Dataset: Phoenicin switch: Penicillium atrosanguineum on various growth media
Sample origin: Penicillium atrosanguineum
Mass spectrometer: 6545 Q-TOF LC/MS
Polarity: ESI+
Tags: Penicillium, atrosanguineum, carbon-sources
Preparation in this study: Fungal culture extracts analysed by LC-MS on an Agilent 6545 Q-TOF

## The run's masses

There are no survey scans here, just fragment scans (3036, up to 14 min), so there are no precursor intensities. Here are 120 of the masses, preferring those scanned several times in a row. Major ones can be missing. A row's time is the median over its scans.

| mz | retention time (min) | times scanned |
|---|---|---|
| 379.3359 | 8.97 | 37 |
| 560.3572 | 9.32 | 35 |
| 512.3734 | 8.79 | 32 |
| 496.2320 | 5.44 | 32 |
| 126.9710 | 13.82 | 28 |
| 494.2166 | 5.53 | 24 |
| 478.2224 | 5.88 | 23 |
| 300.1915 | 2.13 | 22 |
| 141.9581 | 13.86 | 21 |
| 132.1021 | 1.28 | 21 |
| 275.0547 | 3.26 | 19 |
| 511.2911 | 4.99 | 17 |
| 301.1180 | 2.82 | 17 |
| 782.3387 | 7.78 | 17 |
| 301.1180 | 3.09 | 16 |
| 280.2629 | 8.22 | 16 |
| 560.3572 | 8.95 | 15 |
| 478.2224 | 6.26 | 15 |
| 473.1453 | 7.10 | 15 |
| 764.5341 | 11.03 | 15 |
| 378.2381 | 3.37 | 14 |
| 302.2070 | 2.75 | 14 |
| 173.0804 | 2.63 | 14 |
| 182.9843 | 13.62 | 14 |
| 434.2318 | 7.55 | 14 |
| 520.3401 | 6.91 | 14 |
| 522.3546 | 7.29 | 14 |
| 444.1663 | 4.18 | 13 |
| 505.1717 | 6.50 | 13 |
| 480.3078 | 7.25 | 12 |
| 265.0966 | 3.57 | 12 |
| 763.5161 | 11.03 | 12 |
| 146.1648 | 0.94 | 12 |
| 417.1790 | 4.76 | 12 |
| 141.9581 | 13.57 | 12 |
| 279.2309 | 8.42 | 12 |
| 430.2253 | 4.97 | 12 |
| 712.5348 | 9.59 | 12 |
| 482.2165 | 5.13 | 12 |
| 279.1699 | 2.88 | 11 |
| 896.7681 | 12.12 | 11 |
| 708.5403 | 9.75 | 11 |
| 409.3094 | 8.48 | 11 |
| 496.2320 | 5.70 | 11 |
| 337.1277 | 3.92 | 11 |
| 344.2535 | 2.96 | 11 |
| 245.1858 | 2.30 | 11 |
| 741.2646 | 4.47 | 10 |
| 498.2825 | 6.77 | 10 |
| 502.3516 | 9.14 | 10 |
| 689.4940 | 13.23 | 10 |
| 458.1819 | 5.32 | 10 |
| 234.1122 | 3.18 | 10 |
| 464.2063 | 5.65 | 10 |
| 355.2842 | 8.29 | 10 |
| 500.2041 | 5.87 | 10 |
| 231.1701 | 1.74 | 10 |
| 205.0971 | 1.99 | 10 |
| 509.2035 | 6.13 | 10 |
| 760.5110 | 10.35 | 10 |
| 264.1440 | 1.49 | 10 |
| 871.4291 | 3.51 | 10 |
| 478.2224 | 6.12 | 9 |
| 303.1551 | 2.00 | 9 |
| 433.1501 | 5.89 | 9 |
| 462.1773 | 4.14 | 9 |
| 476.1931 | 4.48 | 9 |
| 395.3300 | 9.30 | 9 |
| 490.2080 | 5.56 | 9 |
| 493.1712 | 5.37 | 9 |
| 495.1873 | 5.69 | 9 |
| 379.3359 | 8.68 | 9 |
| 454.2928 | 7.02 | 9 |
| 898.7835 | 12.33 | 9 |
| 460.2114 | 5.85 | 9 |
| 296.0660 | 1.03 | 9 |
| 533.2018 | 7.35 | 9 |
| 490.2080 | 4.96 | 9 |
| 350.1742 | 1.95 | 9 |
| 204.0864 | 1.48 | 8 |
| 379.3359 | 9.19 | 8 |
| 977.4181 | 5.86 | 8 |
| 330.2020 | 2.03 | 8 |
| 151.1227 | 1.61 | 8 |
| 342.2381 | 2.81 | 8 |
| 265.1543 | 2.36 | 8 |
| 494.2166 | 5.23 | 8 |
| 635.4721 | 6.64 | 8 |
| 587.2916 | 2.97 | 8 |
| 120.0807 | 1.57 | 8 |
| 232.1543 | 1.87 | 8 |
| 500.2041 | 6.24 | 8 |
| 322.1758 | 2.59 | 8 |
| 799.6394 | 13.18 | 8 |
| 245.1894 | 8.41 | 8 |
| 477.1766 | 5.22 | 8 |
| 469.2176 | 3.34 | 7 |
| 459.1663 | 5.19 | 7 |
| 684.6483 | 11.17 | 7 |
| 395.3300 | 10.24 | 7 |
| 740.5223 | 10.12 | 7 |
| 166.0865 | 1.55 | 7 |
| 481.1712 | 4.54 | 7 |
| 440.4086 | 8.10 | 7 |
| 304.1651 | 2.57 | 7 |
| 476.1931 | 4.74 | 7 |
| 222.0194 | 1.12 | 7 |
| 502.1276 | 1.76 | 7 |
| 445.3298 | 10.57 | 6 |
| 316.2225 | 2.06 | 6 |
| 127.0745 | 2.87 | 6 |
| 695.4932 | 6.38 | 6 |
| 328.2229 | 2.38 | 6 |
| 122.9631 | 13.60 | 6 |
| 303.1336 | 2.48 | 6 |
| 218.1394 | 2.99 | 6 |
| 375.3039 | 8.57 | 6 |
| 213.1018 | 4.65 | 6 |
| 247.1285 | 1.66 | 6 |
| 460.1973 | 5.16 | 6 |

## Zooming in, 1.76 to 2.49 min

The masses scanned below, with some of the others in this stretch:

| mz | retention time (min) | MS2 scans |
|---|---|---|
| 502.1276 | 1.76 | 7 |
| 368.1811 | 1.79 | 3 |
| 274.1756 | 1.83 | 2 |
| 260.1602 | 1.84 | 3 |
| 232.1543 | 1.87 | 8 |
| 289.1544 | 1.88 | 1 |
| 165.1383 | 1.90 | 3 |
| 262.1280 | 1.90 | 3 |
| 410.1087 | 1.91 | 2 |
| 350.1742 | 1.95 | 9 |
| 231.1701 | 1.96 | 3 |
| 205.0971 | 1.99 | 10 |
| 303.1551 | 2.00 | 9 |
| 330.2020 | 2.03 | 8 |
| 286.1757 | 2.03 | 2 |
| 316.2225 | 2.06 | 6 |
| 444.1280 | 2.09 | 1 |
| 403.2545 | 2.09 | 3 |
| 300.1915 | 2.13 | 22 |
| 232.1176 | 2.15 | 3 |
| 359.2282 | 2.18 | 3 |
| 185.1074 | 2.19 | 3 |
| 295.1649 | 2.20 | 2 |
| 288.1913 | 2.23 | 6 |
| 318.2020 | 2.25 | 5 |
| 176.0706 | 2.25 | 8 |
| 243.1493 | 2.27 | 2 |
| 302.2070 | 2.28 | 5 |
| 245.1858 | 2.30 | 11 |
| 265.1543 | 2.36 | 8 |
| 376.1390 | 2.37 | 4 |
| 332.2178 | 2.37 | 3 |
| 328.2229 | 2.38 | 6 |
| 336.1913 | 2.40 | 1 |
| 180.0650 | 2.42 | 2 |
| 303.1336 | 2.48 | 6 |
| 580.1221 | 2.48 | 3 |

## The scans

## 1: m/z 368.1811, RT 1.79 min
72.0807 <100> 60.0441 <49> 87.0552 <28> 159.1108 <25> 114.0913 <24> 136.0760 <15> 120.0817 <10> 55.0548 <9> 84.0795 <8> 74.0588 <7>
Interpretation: C17H26N3O6+; most likely C17H25N3O6 as [M+H]+. No structure assigned.
Peak assignments:
  136.0760 C8H10NO+
  114.0913 C6H12NO+
  87.0552 C3H7N2O+
  72.0807 C4H10N+
  60.0441 C2H6NO+
  55.0548 C4H7+
Ranked candidates for C17H25N3O6 [M+H]+:
  Ser-Val-Tyr, CC(C)C(NC(=O)C(N)CO)C(=O)NC(Cc1ccc(O)cc1)C(=O)O (0.46)
  something else (0.54)

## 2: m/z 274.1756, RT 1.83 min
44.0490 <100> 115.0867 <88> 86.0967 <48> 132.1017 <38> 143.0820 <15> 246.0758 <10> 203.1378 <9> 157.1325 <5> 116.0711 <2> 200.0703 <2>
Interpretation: C12H24N3O4+; most likely C12H23N3O4 as [M+H]+. No structure assigned.
Peak assignments:
  157.1325 C8H17N2O+
  143.0820 C6H11N2O2+
  132.1017 C6H14NO2+
  115.0867 C5H11N2O+
  86.0967 C5H12N+
  44.0490 C2H6N+
Ranked candidates for C12H23N3O4 [M+H]+:
  Ala-Ala-Leu, CC(C)CC(NC(=O)C(C)NC(=O)C(C)N)C(=O)O (0.17)
  something else (0.83)

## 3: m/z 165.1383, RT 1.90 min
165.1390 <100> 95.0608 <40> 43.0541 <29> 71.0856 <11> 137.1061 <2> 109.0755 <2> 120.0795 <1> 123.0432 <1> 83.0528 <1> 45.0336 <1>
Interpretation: The ion is C10H17N2+.
Peak assignments:
  165.1390 C10H17N2+ (precursor)
  109.0755 C6H9N2+ (loss of C4H8)
  95.0608 C5H7N2+ (loss of C5H10)
  71.0856 C5H11+ (loss of C5H6N2)
  43.0541 C3H7+

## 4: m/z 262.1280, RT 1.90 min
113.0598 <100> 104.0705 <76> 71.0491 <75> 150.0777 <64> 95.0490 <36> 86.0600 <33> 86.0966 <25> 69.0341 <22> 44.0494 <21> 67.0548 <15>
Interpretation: C11H20NO6+; most likely C11H19NO6 as [M+H]+. No structure assigned.
Peak assignments:
  113.0598 C6H9O2+
  104.0705 C4H10NO2+
  95.0490 C6H7O+
  86.0966 C5H12N+
  86.0600 C4H8NO+
  71.0491 C4H7O+
  69.0341 C4H5O+
  67.0548 C5H7+
  44.0494 C2H6N+
Ranked candidates for C11H19NO6 [M+H]+:
  CC(=CC(=O)N(O)CCCC(O)C(=O)O)CCO (in silico) (0.16)
  something else (0.84)

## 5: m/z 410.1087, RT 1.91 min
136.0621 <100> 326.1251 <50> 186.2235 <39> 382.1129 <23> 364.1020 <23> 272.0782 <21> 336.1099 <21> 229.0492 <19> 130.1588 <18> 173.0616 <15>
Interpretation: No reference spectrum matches. Formula: undetermined. Losses from the precursor: CO to 382.1129, CH2O2 to 364.1020. Fragments with one fitting formula: 130.1588 C8H20N+.

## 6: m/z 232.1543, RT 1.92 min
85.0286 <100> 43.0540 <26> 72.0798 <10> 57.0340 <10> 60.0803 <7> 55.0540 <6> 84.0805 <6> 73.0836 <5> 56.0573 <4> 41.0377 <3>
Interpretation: The ion is C11H22NO4+.
Peak assignments:
  85.0286 C4H5O2+
  84.0805 C5H10N+
  72.0798 C4H10N+
  60.0803 C3H10N+
  57.0340 C3H5O+
  55.0540 C4H7+
  43.0540 C3H7+

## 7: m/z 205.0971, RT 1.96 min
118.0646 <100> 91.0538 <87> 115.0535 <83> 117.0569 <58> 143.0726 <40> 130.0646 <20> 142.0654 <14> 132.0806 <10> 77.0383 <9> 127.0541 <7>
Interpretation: Putatively Tryptophan (C11H12N2O2, [M+H]+): NC(Cc1c[nH]c2ccccc12)C(=O)O.
Peak assignments:
  143.0726 C10H9N+•
  142.0654 C10H8N+ (loss of CH5NO2)
  132.0806 C9H10N+ (loss of C2H3NO2)
  130.0646 C9H8N+ indolylmethyl (quinolinium)
  127.0541 C10H7+ (loss of CH6N2O2)
  118.0646 C8H8N+ (loss of C3H5NO2)
  117.0569 C8H7N+•
  115.0535 C9H7+ (loss of C2H6N2O2)
  91.0538 C7H7+

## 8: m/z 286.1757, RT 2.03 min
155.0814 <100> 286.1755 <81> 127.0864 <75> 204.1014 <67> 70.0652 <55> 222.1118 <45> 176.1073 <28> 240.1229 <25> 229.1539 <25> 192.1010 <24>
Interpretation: C13H24N3O4+; most likely C13H23N3O4 as [M+H]+. No structure assigned. Likely class: Polypeptides.
Peak assignments:
  286.1755 C13H24N3O4+ (precursor)
  240.1229 C12H18NO4+ (loss of CH6N2)
  229.1539 C11H21N2O3+ (loss of C2H3NO)
  222.1118 C12H16NO3+
  204.1014 C12H14NO2+
  192.1010 C11H14NO2+
  176.1073 C11H14NO+
  155.0814 C7H11N2O2+
  127.0864 C6H11N2O+
  70.0652 C4H8N+

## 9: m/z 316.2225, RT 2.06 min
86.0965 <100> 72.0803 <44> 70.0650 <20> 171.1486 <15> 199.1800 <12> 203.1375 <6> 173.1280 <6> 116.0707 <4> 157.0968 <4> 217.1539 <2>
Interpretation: C15H30N3O4+; most likely C15H29N3O4 as [M+H]+. No structure assigned.
Peak assignments:
  199.1800 C11H23N2O+
  173.1280 C8H17N2O2+
  171.1486 C9H19N2O+
  116.0707 C5H10NO2+
  86.0965 C5H12N+
  72.0803 C4H10N+
  70.0650 C4H8N+

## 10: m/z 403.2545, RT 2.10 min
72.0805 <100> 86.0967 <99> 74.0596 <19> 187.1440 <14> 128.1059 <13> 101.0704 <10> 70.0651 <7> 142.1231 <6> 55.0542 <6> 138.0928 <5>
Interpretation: C18H35N4O6+; most likely C18H34N4O6 as [M+H]+. No structure assigned. Likely class: Polypeptides.
Peak assignments:
  187.1440 C9H19N2O2+
  142.1231 C8H16NO+
  101.0704 C4H9N2O+
  86.0967 C5H12N+
  74.0596 C3H8NO+
  72.0805 C4H10N+
  70.0651 C4H8N+
  55.0542 C4H7+

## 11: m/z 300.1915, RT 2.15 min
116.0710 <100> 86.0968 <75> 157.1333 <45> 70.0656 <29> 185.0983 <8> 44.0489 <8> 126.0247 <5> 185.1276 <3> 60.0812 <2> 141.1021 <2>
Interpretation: C14H26N3O4+; most likely C14H25N3O4 as [M+H]+. No structure assigned. Likely class: Carboxylic acids and derivatives.
Peak assignments:
  157.1333 C8H17N2O+
  116.0710 C5H10NO2+
  86.0968 C5H12N+
  70.0656 C4H8N+
  44.0489 C2H6N+
Ranked candidates for C14H25N3O4 [M+H]+:
  Ala-Ile-Pro, CCC(C)C(NC(=O)C(C)N)C(=O)N1CCCC1C(=O)O (0.11)
  Ala-Leu-Pro, CC(C)CC(NC(=O)C(C)N)C(=O)N1CCCC1C(=O)O (0.09)
  something else (0.80)

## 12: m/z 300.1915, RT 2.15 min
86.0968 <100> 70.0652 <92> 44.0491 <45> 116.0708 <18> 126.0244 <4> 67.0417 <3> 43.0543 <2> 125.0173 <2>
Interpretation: C14H26N3O4+; most likely C14H25N3O4 as [M+H]+. No structure assigned.
Peak assignments:
  116.0708 C5H10NO2+
  86.0968 C5H12N+
  70.0652 C4H8N+
  44.0491 C2H6N+
Ranked candidates for C14H25N3O4 [M+H]+:
  Leu-Ala-Pro, CC(C)CC(N)C(=O)NC(C)C(=O)N1CCCC1C(=O)O (0.06)
  Ala-Leu-Pro, CC(C)CC(NC(=O)C(C)N)C(=O)N1CCCC1C(=O)O (0.05)
  something else (0.89)

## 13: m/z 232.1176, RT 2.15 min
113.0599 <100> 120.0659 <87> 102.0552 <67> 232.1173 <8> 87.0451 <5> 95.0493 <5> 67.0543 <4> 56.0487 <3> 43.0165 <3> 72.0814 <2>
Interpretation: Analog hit: Thr-C5:0 | CCCCC(=O)NC(C(=O)O)C(C)O | [M+H]+ | delta +27.9949 | +CO. Likely C10H17NO5, observed as [M+H]+. The formula is firmer than the structure.
Peak assignments:
  232.1173 C10H18NO5+ (precursor)
  120.0659 C4H10NO3+
  113.0599 C6H9O2+
  102.0552 C4H8NO2+
  56.0487 C3H6N+

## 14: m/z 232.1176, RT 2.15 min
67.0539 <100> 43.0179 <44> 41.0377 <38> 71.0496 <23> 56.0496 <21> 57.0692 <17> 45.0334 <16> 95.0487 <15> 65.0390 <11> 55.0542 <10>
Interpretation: C10H18NO5+; most likely C10H17NO5 as [M+H]+. No structure assigned.
Peak assignments:
  95.0487 C6H7O+
  71.0496 C4H7O+
  67.0539 C5H7+
  65.0390 C5H5+
  57.0692 C4H9+
  56.0496 C3H6N+
  55.0542 C4H7+
  45.0334 C2H5O+
  43.0179 C2H3O+
  41.0377 C3H5+
Ranked candidates for C10H17NO5 [M+H]+:
  CC(=CC(=O)N(O)CCCC(=O)O)CCO (in silico) (0.15)
  something else (0.85)

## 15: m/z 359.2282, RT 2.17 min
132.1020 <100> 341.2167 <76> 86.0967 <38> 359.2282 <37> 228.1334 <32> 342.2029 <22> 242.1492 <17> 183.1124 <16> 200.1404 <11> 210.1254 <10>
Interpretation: C16H31N4O5+; most likely C16H30N4O5 as [M+H]+. No structure assigned.
Peak assignments:
  359.2282 C16H31N4O5+ (precursor)
  342.2029 C16H28N3O5+ (loss of NH3)
  341.2167 C16H29N4O4+ (loss of H2O)
  242.1492 C11H20N3O3+
  228.1334 C10H18N3O3+
  183.1124 C9H15N2O2+
  132.1020 C6H14NO2+
  86.0967 C5H12N+

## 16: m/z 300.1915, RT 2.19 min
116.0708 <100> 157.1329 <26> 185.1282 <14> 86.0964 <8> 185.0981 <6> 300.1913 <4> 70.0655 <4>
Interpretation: C14H26N3O4+; most likely C14H25N3O4 as [M+H]+. No structure assigned.
Peak assignments:
  300.1913 C14H26N3O4+ (precursor)
  185.1282 C9H17N2O2+
  157.1329 C8H17N2O+
  116.0708 C5H10NO2+
  86.0964 C5H12N+
Ranked candidates for C14H25N3O4 [M+H]+:
  Ala-Ile-Pro, CCC(C)C(NC(=O)C(C)N)C(=O)N1CCCC1C(=O)O (0.11)
  Ala-Leu-Pro, CC(C)CC(NC(=O)C(C)N)C(=O)N1CCCC1C(=O)O (0.09)
  something else (0.80)

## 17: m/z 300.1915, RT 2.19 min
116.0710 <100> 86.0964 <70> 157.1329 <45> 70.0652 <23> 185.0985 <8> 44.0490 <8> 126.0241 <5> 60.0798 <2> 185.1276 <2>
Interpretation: C14H26N3O4+; most likely C14H25N3O4 as [M+H]+. No structure assigned.
Peak assignments:
  157.1329 C8H17N2O+
  116.0710 C5H10NO2+
  86.0964 C5H12N+
  70.0652 C4H8N+
  44.0490 C2H6N+
Ranked candidates for C14H25N3O4 [M+H]+:
  Ala-Ile-Pro, CCC(C)C(NC(=O)C(C)N)C(=O)N1CCCC1C(=O)O (0.11)
  Ala-Leu-Pro, CC(C)CC(NC(=O)C(C)N)C(=O)N1CCCC1C(=O)O (0.09)
  something else (0.80)

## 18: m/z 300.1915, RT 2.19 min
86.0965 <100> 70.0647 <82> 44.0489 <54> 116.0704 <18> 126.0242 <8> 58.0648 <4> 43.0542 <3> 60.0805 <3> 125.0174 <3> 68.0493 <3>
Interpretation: C14H26N3O4+; most likely C14H25N3O4 as [M+H]+. No structure assigned.
Peak assignments:
  116.0704 C5H10NO2+
  86.0965 C5H12N+
  70.0647 C4H8N+
  44.0489 C2H6N+
Ranked candidates for C14H25N3O4 [M+H]+:
  Leu-Ala-Pro, CC(C)CC(N)C(=O)NC(C)C(=O)N1CCCC1C(=O)O (0.06)
  Ala-Leu-Pro, CC(C)CC(NC(=O)C(C)N)C(=O)N1CCCC1C(=O)O (0.05)
  something else (0.89)

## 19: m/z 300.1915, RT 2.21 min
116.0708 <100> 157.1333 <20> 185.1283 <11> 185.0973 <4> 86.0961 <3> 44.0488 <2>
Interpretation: C14H26N3O4+; most likely C14H25N3O4 as [M+H]+. No structure assigned.
Peak assignments:
  185.1283 C9H17N2O2+
  157.1333 C8H17N2O+
  116.0708 C5H10NO2+
Ranked candidates for C14H25N3O4 [M+H]+:
  Ala-Ile-Pro, CCC(C)C(NC(=O)C(C)N)C(=O)N1CCCC1C(=O)O (0.11)
  Ala-Leu-Pro, CC(C)CC(NC(=O)C(C)N)C(=O)N1CCCC1C(=O)O (0.09)
  something else (0.80)

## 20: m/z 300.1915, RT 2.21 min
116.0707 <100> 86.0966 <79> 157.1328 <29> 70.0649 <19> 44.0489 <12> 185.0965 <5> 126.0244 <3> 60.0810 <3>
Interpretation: C14H26N3O4+; most likely C14H25N3O4 as [M+H]+. No structure assigned.
Peak assignments:
  185.0965 C13H13O+
  157.1328 C8H17N2O+
  116.0707 C5H10NO2+
  86.0966 C5H12N+
  70.0649 C4H8N+
  44.0489 C2H6N+
Ranked candidates for C14H25N3O4 [M+H]+:
  Ala-Ile-Pro, CCC(C)C(NC(=O)C(C)N)C(=O)N1CCCC1C(=O)O (0.11)
  Ala-Leu-Pro, CC(C)CC(NC(=O)C(C)N)C(=O)N1CCCC1C(=O)O (0.09)
  something else (0.80)

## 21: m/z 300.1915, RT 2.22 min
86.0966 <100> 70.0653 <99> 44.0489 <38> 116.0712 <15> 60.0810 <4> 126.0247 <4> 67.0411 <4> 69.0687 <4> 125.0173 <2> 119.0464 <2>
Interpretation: C14H26N3O4+; most likely C14H25N3O4 as [M+H]+. No structure assigned.
Peak assignments:
  116.0712 C5H10NO2+
  86.0966 C5H12N+
  70.0653 C4H8N+
  60.0810 C3H10N+
  44.0489 C2H6N+
Ranked candidates for C14H25N3O4 [M+H]+:
  Leu-Ala-Pro, CC(C)CC(N)C(=O)NC(C)C(=O)N1CCCC1C(=O)O (0.06)
  Ala-Leu-Pro, CC(C)CC(NC(=O)C(C)N)C(=O)N1CCCC1C(=O)O (0.05)
  something else (0.89)

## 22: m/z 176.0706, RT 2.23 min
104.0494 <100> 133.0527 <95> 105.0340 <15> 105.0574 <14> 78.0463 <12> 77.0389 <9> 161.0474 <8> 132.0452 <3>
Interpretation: C10H10NO2+; most likely C10H9NO2 as [M+H]+. No structure assigned.
Peak assignments:
  133.0527 C8H7NO+•
  105.0574 C7H7N+•
  105.0340 C7H5O+ (loss of C3H5NO)
  104.0494 C7H6N+ (loss of C3H4O2)
  78.0463 C6H6+•
  77.0389 C6H5+ (loss of C4H5NO2)

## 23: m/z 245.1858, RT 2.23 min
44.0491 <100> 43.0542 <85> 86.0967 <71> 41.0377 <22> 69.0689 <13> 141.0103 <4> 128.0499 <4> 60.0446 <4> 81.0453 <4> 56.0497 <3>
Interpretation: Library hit: Leucylleucine; C12H24N2O3; [M+H]+; CC(C)CC(N)C(O)=NC(CC(C)C)C(=O)O. Regioisomers cannot be ruled out by MS2.
Peak assignments:
  86.0967 C5H12N+
  69.0689 C5H9+
  44.0491 C2H6N+
  43.0542 C3H7+
  41.0377 C3H5+

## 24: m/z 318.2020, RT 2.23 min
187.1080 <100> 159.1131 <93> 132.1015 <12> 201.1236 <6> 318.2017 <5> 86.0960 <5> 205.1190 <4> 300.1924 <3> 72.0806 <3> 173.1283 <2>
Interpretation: C14H28N3O5+; most likely C14H27N3O5 as [M+H]+. No structure assigned.
Peak assignments:
  318.2017 C14H28N3O5+ (precursor)
  205.1190 C8H17N2O4+
  201.1236 C9H17N2O3+
  187.1080 C8H15N2O3+
  159.1131 C7H15N2O2+
  132.1015 C6H14NO2+
  86.0960 C5H12N+
Ranked candidates for C14H27N3O5 [M+H]+:
  Ser-Val-Leu, CC(C)CC(NC(=O)C(NC(=O)C(N)CO)C(C)C)C(=O)O (0.25)
  Ser-Val-Ile, CCC(C)C(NC(=O)C(NC(=O)C(N)CO)C(C)C)C(=O)O (0.12)
  something else (0.63)

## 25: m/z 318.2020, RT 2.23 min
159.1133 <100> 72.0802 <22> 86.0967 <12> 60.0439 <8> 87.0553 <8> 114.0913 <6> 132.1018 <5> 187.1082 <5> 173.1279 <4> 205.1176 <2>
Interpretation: C14H28N3O5+; most likely C14H27N3O5 as [M+H]+. No structure assigned. Likely class: Carboxylic acids and derivatives.
Peak assignments:
  187.1082 C8H15N2O3+
  159.1133 C7H15N2O2+
  132.1018 C6H14NO2+
  114.0913 C6H12NO+
  87.0553 C3H7N2O+
  86.0967 C5H12N+
  72.0802 C4H10N+
  60.0439 C2H6NO+
Ranked candidates for C14H27N3O5 [M+H]+:
  Ser-Val-Leu, CC(C)CC(NC(=O)C(NC(=O)C(N)CO)C(C)C)C(=O)O (0.15)
  Ser-Val-Ile, CCC(C)C(NC(=O)C(NC(=O)C(N)CO)C(C)C)C(=O)O (0.12)
  something else (0.73)

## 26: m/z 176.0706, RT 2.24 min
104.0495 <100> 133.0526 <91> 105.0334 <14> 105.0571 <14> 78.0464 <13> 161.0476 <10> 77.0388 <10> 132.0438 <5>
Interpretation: C10H10NO2+; most likely C10H9NO2 as [M+H]+. No structure assigned.
Peak assignments:
  161.0476 C9H7NO2+•
  133.0526 C8H7NO+•
  132.0438 C8H6NO+ (loss of C2H4O)
  105.0571 C7H7N+•
  105.0334 C7H5O+ (loss of C3H5NO)
  104.0495 C7H6N+ (loss of C3H4O2)
  78.0464 C6H6+•
  77.0388 C6H5+ (loss of C4H5NO2)

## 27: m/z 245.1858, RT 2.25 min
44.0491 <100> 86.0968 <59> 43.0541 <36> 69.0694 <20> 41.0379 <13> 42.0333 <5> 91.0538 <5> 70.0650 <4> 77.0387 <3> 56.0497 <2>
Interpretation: C12H24N2O3, seen as [M+H]+. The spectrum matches Leucylleucine, CC(C)CC(N)C(O)=NC(CC(C)C)C(=O)O (MSI level 2). Regioisomers cannot be ruled out by MS2.
Peak assignments:
  86.0968 C5H12N+
  69.0694 C5H9+
  44.0491 C2H6N+
  43.0541 C3H7+
  41.0379 C3H5+

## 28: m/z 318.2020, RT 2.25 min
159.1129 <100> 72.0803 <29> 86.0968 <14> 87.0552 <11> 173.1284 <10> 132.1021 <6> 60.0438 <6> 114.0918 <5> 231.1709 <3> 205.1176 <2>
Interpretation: C14H28N3O5+; most likely C14H27N3O5 as [M+H]+. No structure assigned.
Peak assignments:
  173.1284 C8H17N2O2+
  159.1129 C7H15N2O2+
  132.1021 C6H14NO2+
  114.0918 C6H12NO+
  87.0552 C3H7N2O+
  86.0968 C5H12N+
  72.0803 C4H10N+
  60.0438 C2H6NO+
Ranked candidates for C14H27N3O5 [M+H]+:
  Ser-Val-Leu, CC(C)CC(NC(=O)C(NC(=O)C(N)CO)C(C)C)C(=O)O (0.15)
  Ser-Val-Ile, CCC(C)C(NC(=O)C(NC(=O)C(N)CO)C(C)C)C(=O)O (0.12)
  something else (0.73)

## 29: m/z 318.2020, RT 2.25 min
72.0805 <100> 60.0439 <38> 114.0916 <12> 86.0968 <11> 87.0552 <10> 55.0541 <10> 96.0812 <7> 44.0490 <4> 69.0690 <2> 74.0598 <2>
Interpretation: C14H28N3O5+; most likely C14H27N3O5 as [M+H]+. No structure assigned. Likely class: Carboxylic acids and derivatives.
Peak assignments:
  114.0916 C6H12NO+
  96.0812 C6H10N+
  87.0552 C3H7N2O+
  86.0968 C5H12N+
  72.0805 C4H10N+
  60.0439 C2H6NO+
  55.0541 C4H7+
Ranked candidates for C14H27N3O5 [M+H]+:
  Ser-Val-Leu, CC(C)CC(NC(=O)C(NC(=O)C(N)CO)C(C)C)C(=O)O (0.12)
  Ser-Leu-Val, CC(C)CC(NC(=O)C(N)CO)C(=O)NC(C(=O)O)C(C)C (0.06)
  Ser-Val-Ile, CCC(C)C(NC(=O)C(NC(=O)C(N)CO)C(C)C)C(=O)O (0.04)
  something else (0.78)

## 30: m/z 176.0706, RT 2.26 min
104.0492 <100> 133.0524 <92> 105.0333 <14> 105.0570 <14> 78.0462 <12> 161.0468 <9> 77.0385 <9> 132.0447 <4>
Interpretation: C10H10NO2+; most likely C10H9NO2 as [M+H]+. No structure assigned.
Peak assignments:
  133.0524 C8H7NO+•
  105.0570 C7H7N+•
  105.0333 C7H5O+ (loss of C3H5NO)
  104.0492 C7H6N+ (loss of C3H4O2)
  78.0462 C6H6+•
  77.0385 C6H5+ (loss of C4H5NO2)

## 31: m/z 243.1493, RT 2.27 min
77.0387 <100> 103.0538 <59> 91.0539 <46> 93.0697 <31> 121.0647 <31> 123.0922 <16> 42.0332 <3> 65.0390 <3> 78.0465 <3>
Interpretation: The ion is C15H19N2O+. This scan alone may not settle the call.
Peak assignments:
  123.0922 C7H11N2+
  121.0647 C8H9O+
  103.0538 C8H7+
  93.0697 C7H9+
  91.0539 C7H7+
  77.0387 C6H5+

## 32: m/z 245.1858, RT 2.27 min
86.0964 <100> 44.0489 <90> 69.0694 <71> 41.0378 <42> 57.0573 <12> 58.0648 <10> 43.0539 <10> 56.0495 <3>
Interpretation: C12H25N2O3+; most likely C12H24N2O3 as [M+H]+. No structure assigned. Likely class: Carboxylic acids and derivatives.
Peak assignments:
  86.0964 C5H12N+
  69.0694 C5H9+
  58.0648 C3H8N+
  44.0489 C2H6N+
  43.0539 C3H7+
  41.0378 C3H5+

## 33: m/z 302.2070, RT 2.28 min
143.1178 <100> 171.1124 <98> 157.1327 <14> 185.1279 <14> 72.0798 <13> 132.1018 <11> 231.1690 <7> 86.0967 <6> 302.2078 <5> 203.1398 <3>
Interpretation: C14H28N3O4+; most likely C14H27N3O4 as [M+H]+. No structure assigned.
Peak assignments:
  302.2078 C14H28N3O4+ (precursor)
  185.1279 C9H17N2O2+
  171.1124 C8H15N2O2+
  157.1327 C8H17N2O+
  143.1178 C7H15N2O+
  132.1018 C6H14NO2+
  86.0967 C5H12N+
  72.0798 C4H10N+
Ranked candidates for C14H27N3O4 [M+H]+:
  Val-Ala-Ile, CCC(C)C(NC(=O)C(C)NC(=O)C(N)C(C)C)C(=O)O (0.12)
  Val-Ala-Leu, CC(C)CC(NC(=O)C(C)NC(=O)C(N)C(C)C)C(=O)O (0.09)
  something else (0.79)

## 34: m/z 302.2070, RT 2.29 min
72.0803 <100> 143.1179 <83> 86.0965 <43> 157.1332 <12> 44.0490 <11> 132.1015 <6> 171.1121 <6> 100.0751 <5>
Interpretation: C14H28N3O4+; most likely C14H27N3O4 as [M+H]+. No structure assigned.
Peak assignments:
  171.1121 C8H15N2O2+
  157.1332 C8H17N2O+
  143.1179 C7H15N2O+
  132.1015 C6H14NO2+
  100.0751 C5H10NO+
  86.0965 C5H12N+
  72.0803 C4H10N+
  44.0490 C2H6N+
Ranked candidates for C14H27N3O4 [M+H]+:
  Ala-Val-Ile, CCC(C)C(NC(=O)C(NC(=O)C(C)N)C(C)C)C(=O)O (0.17)
  Ala-Val-Leu, CC(C)CC(NC(=O)C(NC(=O)C(C)N)C(C)C)C(=O)O (0.12)
  something else (0.71)

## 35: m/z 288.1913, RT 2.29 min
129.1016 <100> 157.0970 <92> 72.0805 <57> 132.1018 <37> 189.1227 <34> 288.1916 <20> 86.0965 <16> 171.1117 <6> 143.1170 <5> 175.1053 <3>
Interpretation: C13H26N3O4+; most likely C13H25N3O4 as [M+H]+. No structure assigned. Likely class: Carboxylic acids and derivatives.
Peak assignments:
  288.1916 C13H26N3O4+ (precursor)
  189.1227 C8H17N2O3+ (loss of C5H9NO)
  171.1117 C8H15N2O2+
  157.0970 C7H13N2O2+
  143.1170 C7H15N2O+
  132.1018 C6H14NO2+
  129.1016 C6H13N2O+
  86.0965 C5H12N+
  72.0805 C4H10N+
Ranked candidates for C13H25N3O4 [M+H]+:
  Gly-Val-Leu, CC(C)CC(NC(=O)C(NC(=O)CN)C(C)C)C(=O)O (0.32)
  Gly-Val-Ile, CCC(C)C(NC(=O)C(NC(=O)CN)C(C)C)C(=O)O (0.07)
  something else (0.61)

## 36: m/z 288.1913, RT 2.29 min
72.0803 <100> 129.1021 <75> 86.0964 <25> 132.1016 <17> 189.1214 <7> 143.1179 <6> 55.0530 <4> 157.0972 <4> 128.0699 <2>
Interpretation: C13H26N3O4+; most likely C13H25N3O4 as [M+H]+. No structure assigned.
Peak assignments:
  143.1179 C7H15N2O+
  132.1016 C6H14NO2+
  129.1021 C6H13N2O+
  86.0964 C5H12N+
  72.0803 C4H10N+
Ranked candidates for C13H25N3O4 [M+H]+:
  Gly-Val-Leu, CC(C)CC(NC(=O)C(NC(=O)CN)C(C)C)C(=O)O (0.32)
  Gly-Val-Ile, CCC(C)C(NC(=O)C(NC(=O)CN)C(C)C)C(=O)O (0.07)
  something else (0.61)

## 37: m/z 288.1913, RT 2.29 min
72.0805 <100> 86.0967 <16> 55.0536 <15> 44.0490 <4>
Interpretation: C13H26N3O4+; most likely C13H25N3O4 as [M+H]+. No structure assigned.
Peak assignments:
  86.0967 C5H12N+
  72.0805 C4H10N+
  55.0536 C4H7+
  44.0490 C2H6N+
Ranked candidates for C13H25N3O4 [M+H]+:
  Val-Val-Ala, CC(NC(=O)C(NC(=O)C(N)C(C)C)C(C)C)C(=O)O (0.27)
  Val-Ala-Val, CC(NC(=O)C(N)C(C)C)C(=O)NC(C(=O)O)C(C)C (0.07)
  something else (0.66)

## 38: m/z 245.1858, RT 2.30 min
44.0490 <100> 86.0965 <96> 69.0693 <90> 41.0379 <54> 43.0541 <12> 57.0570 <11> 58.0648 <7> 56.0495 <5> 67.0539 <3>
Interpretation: C12H25N2O3+; most likely C12H24N2O3 as [M+H]+. No structure assigned.
Peak assignments:
  86.0965 C5H12N+
  69.0693 C5H9+
  58.0648 C3H8N+
  56.0495 C3H6N+
  44.0490 C2H6N+
  43.0541 C3H7+
  41.0379 C3H5+

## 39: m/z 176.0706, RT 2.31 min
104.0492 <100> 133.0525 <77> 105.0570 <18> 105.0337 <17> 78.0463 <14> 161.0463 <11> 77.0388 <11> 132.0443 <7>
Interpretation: C10H10NO2+; most likely C10H9NO2 as [M+H]+. No structure assigned.
Peak assignments:
  161.0463 C9H7NO2+•
  133.0525 C8H7NO+•
  132.0443 C8H6NO+ (loss of C2H4O)
  105.0570 C7H7N+•
  105.0337 C7H5O+ (loss of C3H5NO)
  104.0492 C7H6N+ (loss of C3H4O2)
  78.0463 C6H6+•
  77.0388 C6H5+ (loss of C4H5NO2)

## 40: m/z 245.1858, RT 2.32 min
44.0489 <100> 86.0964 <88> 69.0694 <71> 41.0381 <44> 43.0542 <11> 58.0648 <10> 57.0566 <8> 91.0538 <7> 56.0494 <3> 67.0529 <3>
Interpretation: C12H25N2O3+; most likely C12H24N2O3 as [M+H]+. No structure assigned.
Peak assignments:
  91.0538 C7H7+
  86.0964 C5H12N+
  69.0694 C5H9+
  58.0648 C3H8N+
  44.0489 C2H6N+
  43.0542 C3H7+
  41.0381 C3H5+

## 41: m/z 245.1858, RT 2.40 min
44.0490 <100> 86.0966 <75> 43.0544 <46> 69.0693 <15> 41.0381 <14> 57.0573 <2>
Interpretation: [M+H]+ of Leucylleucine (C12H24N2O3); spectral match. CC(C)CC(N)C(O)=NC(CC(C)C)C(=O)O A positional isomer or stereoisomer could give the same spectrum.
Peak assignments:
  86.0966 C5H12N+
  69.0693 C5H9+
  44.0490 C2H6N+
  43.0544 C3H7+
  41.0381 C3H5+

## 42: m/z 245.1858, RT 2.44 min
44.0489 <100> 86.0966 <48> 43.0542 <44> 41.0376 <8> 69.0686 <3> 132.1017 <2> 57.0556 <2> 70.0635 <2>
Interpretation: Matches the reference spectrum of Leucylleucine. Formula C12H24N2O3, ion [M+H]+, structure CC(C)CC(N)C(O)=NC(CC(C)C)C(=O)O. Stereochemistry is not determined.
Peak assignments:
  86.0966 C5H12N+
  44.0489 C2H6N+
  43.0542 C3H7+
  41.0376 C3H5+

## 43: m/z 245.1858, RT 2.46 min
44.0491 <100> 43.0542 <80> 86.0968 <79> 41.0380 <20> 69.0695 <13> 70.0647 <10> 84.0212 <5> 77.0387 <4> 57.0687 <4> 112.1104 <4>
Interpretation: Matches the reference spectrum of Leucylleucine. Formula C12H24N2O3, ion [M+H]+, structure CC(C)CC(N)C(O)=NC(CC(C)C)C(=O)O. Isomers are not excluded.
Peak assignments:
  86.0968 C5H12N+
  69.0695 C5H9+
  44.0491 C2H6N+
  43.0542 C3H7+
  41.0380 C3H5+

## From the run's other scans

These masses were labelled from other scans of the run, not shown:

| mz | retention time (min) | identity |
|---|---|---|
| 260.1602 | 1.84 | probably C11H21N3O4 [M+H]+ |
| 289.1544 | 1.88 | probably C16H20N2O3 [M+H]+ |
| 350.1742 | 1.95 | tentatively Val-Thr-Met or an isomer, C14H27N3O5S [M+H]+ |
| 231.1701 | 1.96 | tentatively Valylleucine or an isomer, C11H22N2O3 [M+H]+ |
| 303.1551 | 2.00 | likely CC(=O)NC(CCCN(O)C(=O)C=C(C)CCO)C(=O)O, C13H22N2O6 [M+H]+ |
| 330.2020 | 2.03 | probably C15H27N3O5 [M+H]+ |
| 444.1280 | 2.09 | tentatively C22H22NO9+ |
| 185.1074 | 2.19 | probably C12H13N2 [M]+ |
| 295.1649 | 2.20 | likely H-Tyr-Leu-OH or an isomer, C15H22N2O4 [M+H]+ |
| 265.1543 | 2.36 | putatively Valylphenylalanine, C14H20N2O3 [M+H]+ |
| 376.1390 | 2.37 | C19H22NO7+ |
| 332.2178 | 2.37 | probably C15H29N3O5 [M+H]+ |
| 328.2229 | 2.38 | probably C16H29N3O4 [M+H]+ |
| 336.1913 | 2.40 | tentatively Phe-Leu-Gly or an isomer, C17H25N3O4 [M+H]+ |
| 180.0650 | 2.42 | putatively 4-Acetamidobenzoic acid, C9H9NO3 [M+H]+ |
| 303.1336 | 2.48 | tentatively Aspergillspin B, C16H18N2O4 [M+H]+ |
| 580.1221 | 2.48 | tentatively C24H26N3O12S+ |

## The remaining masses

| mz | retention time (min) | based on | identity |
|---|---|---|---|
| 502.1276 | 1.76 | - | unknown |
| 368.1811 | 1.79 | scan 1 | probably C17H25N3O6 [M+H]+ |
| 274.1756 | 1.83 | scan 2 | probably C12H23N3O4 [M+H]+ |
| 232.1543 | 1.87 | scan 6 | C11H22NO4+ |
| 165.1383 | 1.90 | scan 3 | C10H17N2+ |
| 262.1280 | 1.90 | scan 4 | probably C11H19NO6 [M+H]+ |
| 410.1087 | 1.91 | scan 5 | unknown |
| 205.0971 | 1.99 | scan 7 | putatively Tryptophan, C11H12N2O2 [M+H]+ |
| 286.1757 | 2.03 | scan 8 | probably C13H23N3O4 [M+H]+ |
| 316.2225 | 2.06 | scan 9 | probably C15H29N3O4 [M+H]+ |
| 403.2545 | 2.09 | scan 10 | probably C18H34N4O6 [M+H]+ |
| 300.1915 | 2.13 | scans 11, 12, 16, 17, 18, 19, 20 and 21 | probably C14H25N3O4 [M+H]+ |
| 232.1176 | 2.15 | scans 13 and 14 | probably C10H17NO5 [M+H]+ |
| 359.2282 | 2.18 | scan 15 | probably C16H30N4O5 [M+H]+ |
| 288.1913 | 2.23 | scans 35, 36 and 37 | probably C13H25N3O4 [M+H]+ |
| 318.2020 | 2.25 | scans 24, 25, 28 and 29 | probably C14H27N3O5 [M+H]+ |
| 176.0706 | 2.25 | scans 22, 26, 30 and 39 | probably C10H9NO2 [M+H]+ |
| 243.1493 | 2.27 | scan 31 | probably C15H19N2O+ |
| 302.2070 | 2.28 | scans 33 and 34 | probably C14H27N3O4 [M+H]+ |
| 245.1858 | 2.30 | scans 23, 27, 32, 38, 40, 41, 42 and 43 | putatively Leucylleucine or an isomer, C12H24N2O3 [M+H]+ |